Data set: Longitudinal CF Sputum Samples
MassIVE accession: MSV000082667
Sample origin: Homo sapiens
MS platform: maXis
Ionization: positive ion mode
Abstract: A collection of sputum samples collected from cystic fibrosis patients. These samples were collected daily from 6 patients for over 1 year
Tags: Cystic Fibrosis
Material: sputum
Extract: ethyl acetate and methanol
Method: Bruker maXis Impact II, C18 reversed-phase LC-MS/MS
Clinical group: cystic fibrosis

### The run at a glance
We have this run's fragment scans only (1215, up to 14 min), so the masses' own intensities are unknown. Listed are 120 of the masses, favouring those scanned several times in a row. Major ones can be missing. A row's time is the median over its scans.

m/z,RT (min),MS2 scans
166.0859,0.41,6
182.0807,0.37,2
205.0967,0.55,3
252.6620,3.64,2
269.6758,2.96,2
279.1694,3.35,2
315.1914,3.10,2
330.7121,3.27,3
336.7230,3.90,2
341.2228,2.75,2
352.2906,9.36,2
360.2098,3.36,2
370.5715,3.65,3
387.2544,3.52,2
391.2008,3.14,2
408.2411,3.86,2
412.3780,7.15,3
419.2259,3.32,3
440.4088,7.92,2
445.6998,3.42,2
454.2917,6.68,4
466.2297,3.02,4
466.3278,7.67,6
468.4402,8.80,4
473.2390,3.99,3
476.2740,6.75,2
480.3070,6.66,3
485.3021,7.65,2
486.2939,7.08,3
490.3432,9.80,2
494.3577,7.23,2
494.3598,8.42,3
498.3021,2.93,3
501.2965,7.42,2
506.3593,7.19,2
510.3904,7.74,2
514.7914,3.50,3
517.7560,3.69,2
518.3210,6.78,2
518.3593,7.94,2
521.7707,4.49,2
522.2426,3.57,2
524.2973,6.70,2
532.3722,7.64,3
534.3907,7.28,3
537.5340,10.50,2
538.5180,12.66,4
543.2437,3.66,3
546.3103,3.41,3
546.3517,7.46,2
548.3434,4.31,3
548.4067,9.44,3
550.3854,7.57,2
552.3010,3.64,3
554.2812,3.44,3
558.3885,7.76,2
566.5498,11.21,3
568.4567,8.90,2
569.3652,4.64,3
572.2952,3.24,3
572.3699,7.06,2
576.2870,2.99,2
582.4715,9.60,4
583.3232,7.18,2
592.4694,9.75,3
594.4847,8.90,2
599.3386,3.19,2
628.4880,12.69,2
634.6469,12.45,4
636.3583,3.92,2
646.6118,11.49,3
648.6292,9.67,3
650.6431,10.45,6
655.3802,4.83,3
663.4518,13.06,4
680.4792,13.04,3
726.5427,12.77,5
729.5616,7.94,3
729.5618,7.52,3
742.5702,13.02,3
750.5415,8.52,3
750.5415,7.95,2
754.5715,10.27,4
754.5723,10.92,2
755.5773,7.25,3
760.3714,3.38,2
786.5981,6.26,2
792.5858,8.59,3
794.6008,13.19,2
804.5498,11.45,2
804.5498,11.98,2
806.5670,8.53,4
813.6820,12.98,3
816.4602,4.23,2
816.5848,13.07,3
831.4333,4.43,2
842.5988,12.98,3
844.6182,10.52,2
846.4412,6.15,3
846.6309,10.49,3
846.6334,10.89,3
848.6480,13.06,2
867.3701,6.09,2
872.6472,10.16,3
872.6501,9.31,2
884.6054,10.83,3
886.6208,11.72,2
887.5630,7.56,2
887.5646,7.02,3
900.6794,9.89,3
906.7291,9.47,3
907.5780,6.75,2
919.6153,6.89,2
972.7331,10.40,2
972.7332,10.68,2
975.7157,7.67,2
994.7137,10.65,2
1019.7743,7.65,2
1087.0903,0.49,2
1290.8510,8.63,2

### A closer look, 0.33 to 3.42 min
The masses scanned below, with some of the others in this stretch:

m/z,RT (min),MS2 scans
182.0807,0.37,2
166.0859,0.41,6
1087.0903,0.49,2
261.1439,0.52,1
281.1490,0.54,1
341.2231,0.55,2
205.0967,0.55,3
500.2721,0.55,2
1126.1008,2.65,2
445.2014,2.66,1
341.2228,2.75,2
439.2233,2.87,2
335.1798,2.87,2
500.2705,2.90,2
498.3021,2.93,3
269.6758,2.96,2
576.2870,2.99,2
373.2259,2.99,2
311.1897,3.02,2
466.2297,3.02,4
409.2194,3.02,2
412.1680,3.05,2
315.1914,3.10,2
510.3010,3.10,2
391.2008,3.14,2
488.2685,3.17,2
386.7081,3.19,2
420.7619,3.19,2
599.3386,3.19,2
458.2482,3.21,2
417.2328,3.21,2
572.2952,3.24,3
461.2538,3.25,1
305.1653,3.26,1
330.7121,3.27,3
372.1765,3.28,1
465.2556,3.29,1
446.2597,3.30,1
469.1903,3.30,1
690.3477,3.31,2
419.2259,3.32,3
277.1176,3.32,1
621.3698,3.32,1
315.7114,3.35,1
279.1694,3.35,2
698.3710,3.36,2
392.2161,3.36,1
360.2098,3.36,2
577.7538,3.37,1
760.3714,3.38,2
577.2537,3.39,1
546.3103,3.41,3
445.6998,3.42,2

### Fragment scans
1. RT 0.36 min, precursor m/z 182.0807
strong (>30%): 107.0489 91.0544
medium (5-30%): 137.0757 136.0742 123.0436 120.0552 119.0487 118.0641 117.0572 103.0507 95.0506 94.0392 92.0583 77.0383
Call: Composition C9H12NO3+; not identified further. Estimated probability 1.00. Class: Carboxylic acids and derivatives.
Annotated peaks:
123.0436 C7H7O2+ (loss of C2H5NO)
119.0487 C8H7O+ (loss of CH5NO2)
118.0641 C8H8N+ (loss of CH2O2 + H2O)
107.0489 C7H7O+ (loss of C2H5NO2)
91.0544 C7H7+ (loss of C2H5NO3)
77.0383 C6H5+

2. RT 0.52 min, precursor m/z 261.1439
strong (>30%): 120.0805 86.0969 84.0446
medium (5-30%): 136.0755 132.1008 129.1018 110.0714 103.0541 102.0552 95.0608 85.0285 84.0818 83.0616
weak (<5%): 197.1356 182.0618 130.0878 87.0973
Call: Likely formula C11H20N2O5 ([M+H]+, ion C11H21N2O5+). Estimated probability 0.97. Class: Carboxylic acids and derivatives.
Structure candidates for C11H20N2O5 [M+H]+, most likely first:
6% Glu-Leu, CC(C)CC(NC(=O)C(N)CCC(=O)O)C(=O)O
4% glutamylisoleucine, CCC(C)C(NC(=O)C(N)CCC(=O)O)C(=O)O
90% something else
Annotated peaks:
136.0755 C8H10NO+
132.1008 C6H14NO2+
129.1018 C6H13N2O+
120.0805 C8H10N+
103.0541 C8H7+
102.0552 C4H8NO2+
95.0608 C5H7N2+
86.0969 C5H12N+
85.0285 C4H5O2+
84.0446 C4H6NO+

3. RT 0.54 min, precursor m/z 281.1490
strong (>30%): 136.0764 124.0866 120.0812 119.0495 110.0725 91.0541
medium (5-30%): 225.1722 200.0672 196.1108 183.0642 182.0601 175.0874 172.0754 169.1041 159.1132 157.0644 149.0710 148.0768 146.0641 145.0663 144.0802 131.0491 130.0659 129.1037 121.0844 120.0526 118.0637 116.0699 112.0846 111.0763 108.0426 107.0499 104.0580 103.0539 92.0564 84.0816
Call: Likely formula C14H20N2O4 ([M+H]+, ion C14H21N2O4+). Estimated probability 0.93. Class: Carboxylic acids and derivatives.
Annotated peaks:
183.0642 C9H11O4+ (loss of C5H10N2)
182.0601 C12H8NO+
172.0754 C11H10NO+
159.1132 C7H15N2O2+
157.0644 C11H9O+
149.0710 C8H9N2O+
144.0802 C10H10N+
131.0491 C9H7O+
120.0812 C8H10N+
119.0495 C8H7O+
116.0699 C5H10NO2+
103.0539 C8H7+
91.0541 C7H7+

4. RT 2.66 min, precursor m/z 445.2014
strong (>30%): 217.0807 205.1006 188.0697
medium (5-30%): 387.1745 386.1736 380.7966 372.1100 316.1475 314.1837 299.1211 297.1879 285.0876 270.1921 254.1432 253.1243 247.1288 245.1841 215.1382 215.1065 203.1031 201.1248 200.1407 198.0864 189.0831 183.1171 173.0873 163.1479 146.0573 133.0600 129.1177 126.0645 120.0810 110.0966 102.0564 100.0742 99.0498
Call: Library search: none. No confident formula. Fragments with one fitting formula: 163.1479 C12H19+, 120.0810 C8H10N+, 110.0966 C7H12N+. Possible markers: 120.0810 (phenylalanine immonium).

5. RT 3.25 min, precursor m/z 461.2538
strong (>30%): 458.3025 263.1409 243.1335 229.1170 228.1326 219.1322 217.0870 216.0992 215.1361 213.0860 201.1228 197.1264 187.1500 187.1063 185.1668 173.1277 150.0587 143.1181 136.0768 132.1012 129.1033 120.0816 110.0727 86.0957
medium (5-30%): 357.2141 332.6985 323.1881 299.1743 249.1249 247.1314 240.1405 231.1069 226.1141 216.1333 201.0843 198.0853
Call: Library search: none. No confident formula. Fragments with one fitting formula: 143.1181 C7H15N2O+, 86.0957 C5H12N+. Possible markers: 86.0957 (leucine or isoleucine immonium).

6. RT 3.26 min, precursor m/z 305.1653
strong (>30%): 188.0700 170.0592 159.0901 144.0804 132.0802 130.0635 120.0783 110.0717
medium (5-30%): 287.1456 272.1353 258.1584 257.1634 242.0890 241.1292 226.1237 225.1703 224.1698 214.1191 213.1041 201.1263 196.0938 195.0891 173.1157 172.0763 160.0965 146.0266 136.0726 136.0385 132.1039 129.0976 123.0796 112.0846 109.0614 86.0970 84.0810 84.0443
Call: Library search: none. No confident formula. Fragments with one fitting formula: 160.0965 C7H14NO3+, 144.0804 C10H10N+, 132.0802 C9H10N+, 84.0810 C5H10N+, 84.0443 C4H6NO+. Possible markers: 84.0810 (lysine or pipecolate immonium).

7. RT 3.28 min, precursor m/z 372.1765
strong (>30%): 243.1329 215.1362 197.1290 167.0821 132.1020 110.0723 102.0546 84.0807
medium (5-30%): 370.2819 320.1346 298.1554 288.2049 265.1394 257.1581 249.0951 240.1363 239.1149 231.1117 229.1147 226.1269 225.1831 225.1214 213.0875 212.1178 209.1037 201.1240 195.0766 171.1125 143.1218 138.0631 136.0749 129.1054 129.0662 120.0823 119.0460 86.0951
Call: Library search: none. No confident formula. Neutral losses: C5H7NO3 to 243.1329. Fragments with one fitting formula: 171.1125 C8H15N2O2+, 132.1020 C6H14NO2+, 129.0662 C5H9N2O2+, 102.0546 C4H8NO2+, 84.0807 C5H10N+. Possible markers: 84.0807 (lysine or pipecolate immonium).

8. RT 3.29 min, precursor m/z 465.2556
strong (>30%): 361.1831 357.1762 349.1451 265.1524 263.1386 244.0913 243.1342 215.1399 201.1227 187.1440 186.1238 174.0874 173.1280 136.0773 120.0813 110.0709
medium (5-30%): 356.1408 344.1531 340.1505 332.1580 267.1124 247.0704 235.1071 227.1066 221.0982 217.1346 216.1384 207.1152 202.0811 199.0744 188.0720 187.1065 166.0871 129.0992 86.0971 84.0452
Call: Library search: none. No confident formula. Fragments with one fitting formula: 173.1280 C8H17N2O2+, 110.0709 C5H8N3+. Possible markers: 110.0709 (histidine immonium).

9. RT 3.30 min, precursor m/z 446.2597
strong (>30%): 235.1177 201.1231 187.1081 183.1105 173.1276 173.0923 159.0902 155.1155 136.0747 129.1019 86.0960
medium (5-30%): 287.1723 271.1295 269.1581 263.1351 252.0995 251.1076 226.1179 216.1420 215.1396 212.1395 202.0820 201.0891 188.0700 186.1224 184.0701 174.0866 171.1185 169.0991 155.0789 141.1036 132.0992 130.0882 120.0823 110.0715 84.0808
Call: Ion formula probably C19H36N5O7+. This spectrum alone may not be enough to confirm it. Estimated probability 0.58.
Annotated peaks:
269.1581 C11H25O7+
263.1351 C9H19N4O5+
252.0995 C13H16O5+•
226.1179 C10H16N3O3+
212.1395 C10H18N3O2+
202.0820 C7H12N3O4+
201.1231 C9H17N2O3+
201.0891 C11H11N3O+•
188.0700 C11H10NO2+
187.1081 C8H15N2O3+
186.1224 C8H16N3O2+
183.1105 C7H13N5O+•
174.0866 C6H12N3O3+
173.1276 C8H17N2O2+
173.0923 C7H13N2O3+
155.0789 C5H9N5O+•
136.0747 C8H10NO+
129.1019 C6H13N2O+
110.0715 C5H8N3+
86.0960 C5H12N+
84.0808 C5H10N+

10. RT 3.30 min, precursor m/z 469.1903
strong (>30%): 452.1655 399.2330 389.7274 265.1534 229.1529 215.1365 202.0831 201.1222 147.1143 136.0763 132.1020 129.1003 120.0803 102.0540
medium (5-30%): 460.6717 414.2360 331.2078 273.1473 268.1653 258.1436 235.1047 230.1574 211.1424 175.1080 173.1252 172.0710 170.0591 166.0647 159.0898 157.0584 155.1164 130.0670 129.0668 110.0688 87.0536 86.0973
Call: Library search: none. No confident formula. Fragments with one fitting formula: 172.0710 C6H10N3O3+, 132.1020 C6H14NO2+, 120.0803 C8H10N+. Possible markers: 120.0803 (phenylalanine immonium).

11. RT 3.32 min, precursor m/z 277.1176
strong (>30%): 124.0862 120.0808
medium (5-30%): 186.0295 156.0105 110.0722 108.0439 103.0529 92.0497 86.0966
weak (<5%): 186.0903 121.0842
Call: Likely formula C14H16N2O4 ([M+H]+, ion C14H17N2O4+). Estimated probability 0.91. Class: Carboxylic acids and derivatives.
Annotated peaks:
186.0903 C12H12NO+ (loss of C2H5NO3)
120.0808 C8H10N+
108.0439 C6H6NO+
92.0497 C6H6N+
86.0966 C5H12N+

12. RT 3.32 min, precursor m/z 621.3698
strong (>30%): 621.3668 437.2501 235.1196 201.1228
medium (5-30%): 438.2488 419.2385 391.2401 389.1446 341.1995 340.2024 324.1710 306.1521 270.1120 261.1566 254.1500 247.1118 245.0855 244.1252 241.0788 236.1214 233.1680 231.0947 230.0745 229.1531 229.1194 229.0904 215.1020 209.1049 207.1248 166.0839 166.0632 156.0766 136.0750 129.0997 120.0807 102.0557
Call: Likely formula C29H48N8O7 ([M+H]+, ion C29H49N8O7+). Estimated probability 0.83. Class: Polypeptides. A better scan would help confirm this.
Annotated peaks:
621.3668 C29H49N8O7+ precursor
438.2488 C23H36NO7+
437.2501 C20H33N6O5+
419.2385 C20H31N6O4+
391.2401 C14H31N8O5+
389.1446 C18H21N4O6+
341.1995 C24H25N2+
306.1521 C9H20N7O5+
270.1120 C16H16NO3+
261.1566 C11H17N8+
254.1500 C12H20N3O3+
247.1118 C18H15O+
244.1252 C5H18N5O6+
235.1196 C13H17NO3+•
230.0745 C6H10N6O4+•
229.1194 C11H13N6+
215.1020 C9H15N2O4+
209.1049 C11H15NO3+•
207.1248 C12H17NO2+•
201.1228 C9H17N2O3+
156.0766 C6H10N3O2+
136.0750 C8H10NO+
120.0807 C8H10N+

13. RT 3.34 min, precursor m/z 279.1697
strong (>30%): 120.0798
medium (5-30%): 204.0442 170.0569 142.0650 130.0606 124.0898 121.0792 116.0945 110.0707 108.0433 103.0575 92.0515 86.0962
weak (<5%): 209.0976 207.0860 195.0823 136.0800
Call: Likely formula C15H22N2O3 ([M+H]+, ion C15H23N2O3+). Estimated probability 0.92. Class: Carboxylic acids and derivatives.
Structure candidates for C15H22N2O3 [M+H]+, most likely first:
14% H-Phe-Leu-OH, CC(C)CC(NC(=O)C(N)Cc1ccccc1)C(=O)O
6% Phenylalanylisoleucine, CCC(C)C(NC(=O)C(N)Cc1ccccc1)C(=O)O
80% something else
Annotated peaks:
142.0650 C10H8N+
120.0798 C8H10N+
108.0433 C6H6NO+
86.0962 C5H12N+

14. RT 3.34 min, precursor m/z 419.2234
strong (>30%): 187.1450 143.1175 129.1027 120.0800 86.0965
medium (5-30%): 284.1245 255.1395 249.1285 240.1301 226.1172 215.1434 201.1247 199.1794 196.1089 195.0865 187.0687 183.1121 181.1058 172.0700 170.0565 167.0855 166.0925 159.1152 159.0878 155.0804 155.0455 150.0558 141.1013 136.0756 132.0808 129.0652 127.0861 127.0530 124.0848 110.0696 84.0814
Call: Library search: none. No confident formula. Fragments with one fitting formula: 167.0855 C13H11+, 143.1175 C7H15N2O+, 136.0756 C8H10NO+, 132.0808 C9H10N+, 129.0652 C5H9N2O2+, 127.0861 C6H11N2O+, 120.0800 C8H10N+, 86.0965 C5H12N+. Possible markers: 136.0756 (tyrosine immonium), 120.0800 (phenylalanine immonium), 86.0965 (leucine or isoleucine immonium).

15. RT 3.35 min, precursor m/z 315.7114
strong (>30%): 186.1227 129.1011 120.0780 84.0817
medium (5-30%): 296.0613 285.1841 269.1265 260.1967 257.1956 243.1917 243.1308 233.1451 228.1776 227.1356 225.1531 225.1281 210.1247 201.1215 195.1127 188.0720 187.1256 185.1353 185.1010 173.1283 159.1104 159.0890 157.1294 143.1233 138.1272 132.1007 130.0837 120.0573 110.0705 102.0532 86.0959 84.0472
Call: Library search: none. No confident formula. Fragments with one fitting formula: 110.0705 C5H8N3+, 86.0959 C5H12N+. Possible markers: 110.0705 (histidine immonium).

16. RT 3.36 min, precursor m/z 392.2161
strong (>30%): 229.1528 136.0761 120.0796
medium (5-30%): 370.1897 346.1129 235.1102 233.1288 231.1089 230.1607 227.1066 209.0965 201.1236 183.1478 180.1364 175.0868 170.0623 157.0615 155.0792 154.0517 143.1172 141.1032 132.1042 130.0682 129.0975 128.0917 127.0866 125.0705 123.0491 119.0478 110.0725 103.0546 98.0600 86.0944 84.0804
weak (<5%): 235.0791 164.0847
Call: Ion formula probably C20H30N3O5+. A better scan would help confirm this. Estimated probability 0.71.
Annotated peaks:
235.1102 C17H15O+
233.1288 C13H17N2O2+
227.1066 C15H15O2+
209.0965 C15H13O+
201.1236 C9H17N2O3+
183.1478 C10H19N2O+
175.0868 C10H11N2O+
143.1172 C7H15N2O+
136.0761 C8H10NO+
127.0866 C6H11N2O+
125.0705 C6H9N2O+
120.0796 C8H10N+
103.0546 C8H7+
98.0600 C5H8NO+
84.0804 C5H10N+

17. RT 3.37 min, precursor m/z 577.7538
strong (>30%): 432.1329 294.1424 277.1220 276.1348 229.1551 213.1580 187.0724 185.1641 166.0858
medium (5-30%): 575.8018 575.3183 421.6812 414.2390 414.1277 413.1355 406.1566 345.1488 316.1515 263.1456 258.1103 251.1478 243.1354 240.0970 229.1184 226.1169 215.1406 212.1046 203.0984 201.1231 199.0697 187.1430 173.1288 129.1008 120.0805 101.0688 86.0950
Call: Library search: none. No confident formula. Fragments with one fitting formula: 120.0805 C8H10N+. Possible markers: 120.0805 (phenylalanine immonium).

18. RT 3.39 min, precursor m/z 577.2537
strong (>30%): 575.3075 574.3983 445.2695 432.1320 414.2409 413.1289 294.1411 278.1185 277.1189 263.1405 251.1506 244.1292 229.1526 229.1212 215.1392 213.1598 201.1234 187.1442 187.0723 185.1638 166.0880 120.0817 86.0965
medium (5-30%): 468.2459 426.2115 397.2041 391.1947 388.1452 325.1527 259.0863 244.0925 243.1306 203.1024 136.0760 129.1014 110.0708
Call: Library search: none. No confident formula. Fragments with one fitting formula: 110.0708 C5H8N3+, 86.0965 C5H12N+. Possible markers: 110.0708 (histidine immonium), 86.0965 (leucine or isoleucine immonium).

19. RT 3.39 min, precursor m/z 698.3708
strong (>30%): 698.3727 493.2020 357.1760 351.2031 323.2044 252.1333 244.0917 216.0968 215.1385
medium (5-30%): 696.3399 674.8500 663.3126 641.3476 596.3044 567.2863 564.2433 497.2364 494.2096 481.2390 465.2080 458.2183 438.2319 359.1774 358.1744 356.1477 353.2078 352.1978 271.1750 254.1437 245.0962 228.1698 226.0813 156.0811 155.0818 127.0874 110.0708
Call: Ion formula probably C31H52N7O11+. A better scan would help confirm this. Estimated probability 0.74.
Annotated peaks:
698.3727 C31H52N7O11+ precursor
641.3476 C29H49N6O10+ (loss of C2H3NO)
497.2364 C25H37O10+
494.2096 C18H32N5O11+
493.2020 C21H29N6O8+
458.2183 C14H32N7O10+
438.2319 C19H36NO10+
358.1744 C19H24N3O4+
356.1477 C20H22NO5+
352.1978 C16H26N5O4+
271.1750 C12H23N4O3+
252.1333 C12H18N3O3+
244.0917 C9H14N3O5+
228.1698 C11H22N3O2+
226.0813 C9H12N3O4+
216.0968 C8H14N3O4+
215.1385 C10H19N2O3+
156.0811 C11H10N+
155.0818 C7H11N2O2+
110.0708 C5H8N3+

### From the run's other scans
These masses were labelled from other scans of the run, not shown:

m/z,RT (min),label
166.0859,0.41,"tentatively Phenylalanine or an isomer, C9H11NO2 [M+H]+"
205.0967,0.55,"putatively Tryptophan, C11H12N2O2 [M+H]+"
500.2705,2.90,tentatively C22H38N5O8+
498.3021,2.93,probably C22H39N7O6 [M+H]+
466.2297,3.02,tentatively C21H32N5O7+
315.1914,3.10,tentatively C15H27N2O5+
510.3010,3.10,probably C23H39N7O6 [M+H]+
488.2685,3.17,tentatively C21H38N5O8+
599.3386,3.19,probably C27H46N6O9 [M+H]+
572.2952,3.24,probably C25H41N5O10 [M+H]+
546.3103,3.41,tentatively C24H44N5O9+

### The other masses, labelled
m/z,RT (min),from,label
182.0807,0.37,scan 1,C9H12NO3+
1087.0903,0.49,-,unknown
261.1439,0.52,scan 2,probably C11H20N2O5 [M+H]+
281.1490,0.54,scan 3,probably C14H20N2O4 [M+H]+
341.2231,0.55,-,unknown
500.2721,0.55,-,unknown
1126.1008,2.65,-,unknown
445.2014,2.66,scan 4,unknown
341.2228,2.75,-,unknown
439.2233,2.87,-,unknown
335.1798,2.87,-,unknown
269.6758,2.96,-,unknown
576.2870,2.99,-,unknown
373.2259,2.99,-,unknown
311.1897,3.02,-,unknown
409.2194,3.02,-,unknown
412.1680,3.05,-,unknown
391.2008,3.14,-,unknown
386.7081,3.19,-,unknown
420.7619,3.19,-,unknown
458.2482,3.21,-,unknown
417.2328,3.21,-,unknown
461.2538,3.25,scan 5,unknown
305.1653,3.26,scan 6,unknown
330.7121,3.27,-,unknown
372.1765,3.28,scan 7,unknown
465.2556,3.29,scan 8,unknown
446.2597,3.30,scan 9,tentatively C19H36N5O7+
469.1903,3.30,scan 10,unknown
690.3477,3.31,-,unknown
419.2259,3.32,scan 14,unknown
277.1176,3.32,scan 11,probably C14H16N2O4 [M+H]+
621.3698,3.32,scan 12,probably C29H48N8O7 [M+H]+
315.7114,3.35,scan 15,unknown
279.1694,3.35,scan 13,probably C15H22N2O3 [M+H]+
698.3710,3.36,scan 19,tentatively C31H52N7O11+
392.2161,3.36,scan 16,tentatively C20H30N3O5+
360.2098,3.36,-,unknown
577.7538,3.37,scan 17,unknown
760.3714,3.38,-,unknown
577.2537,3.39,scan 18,unknown
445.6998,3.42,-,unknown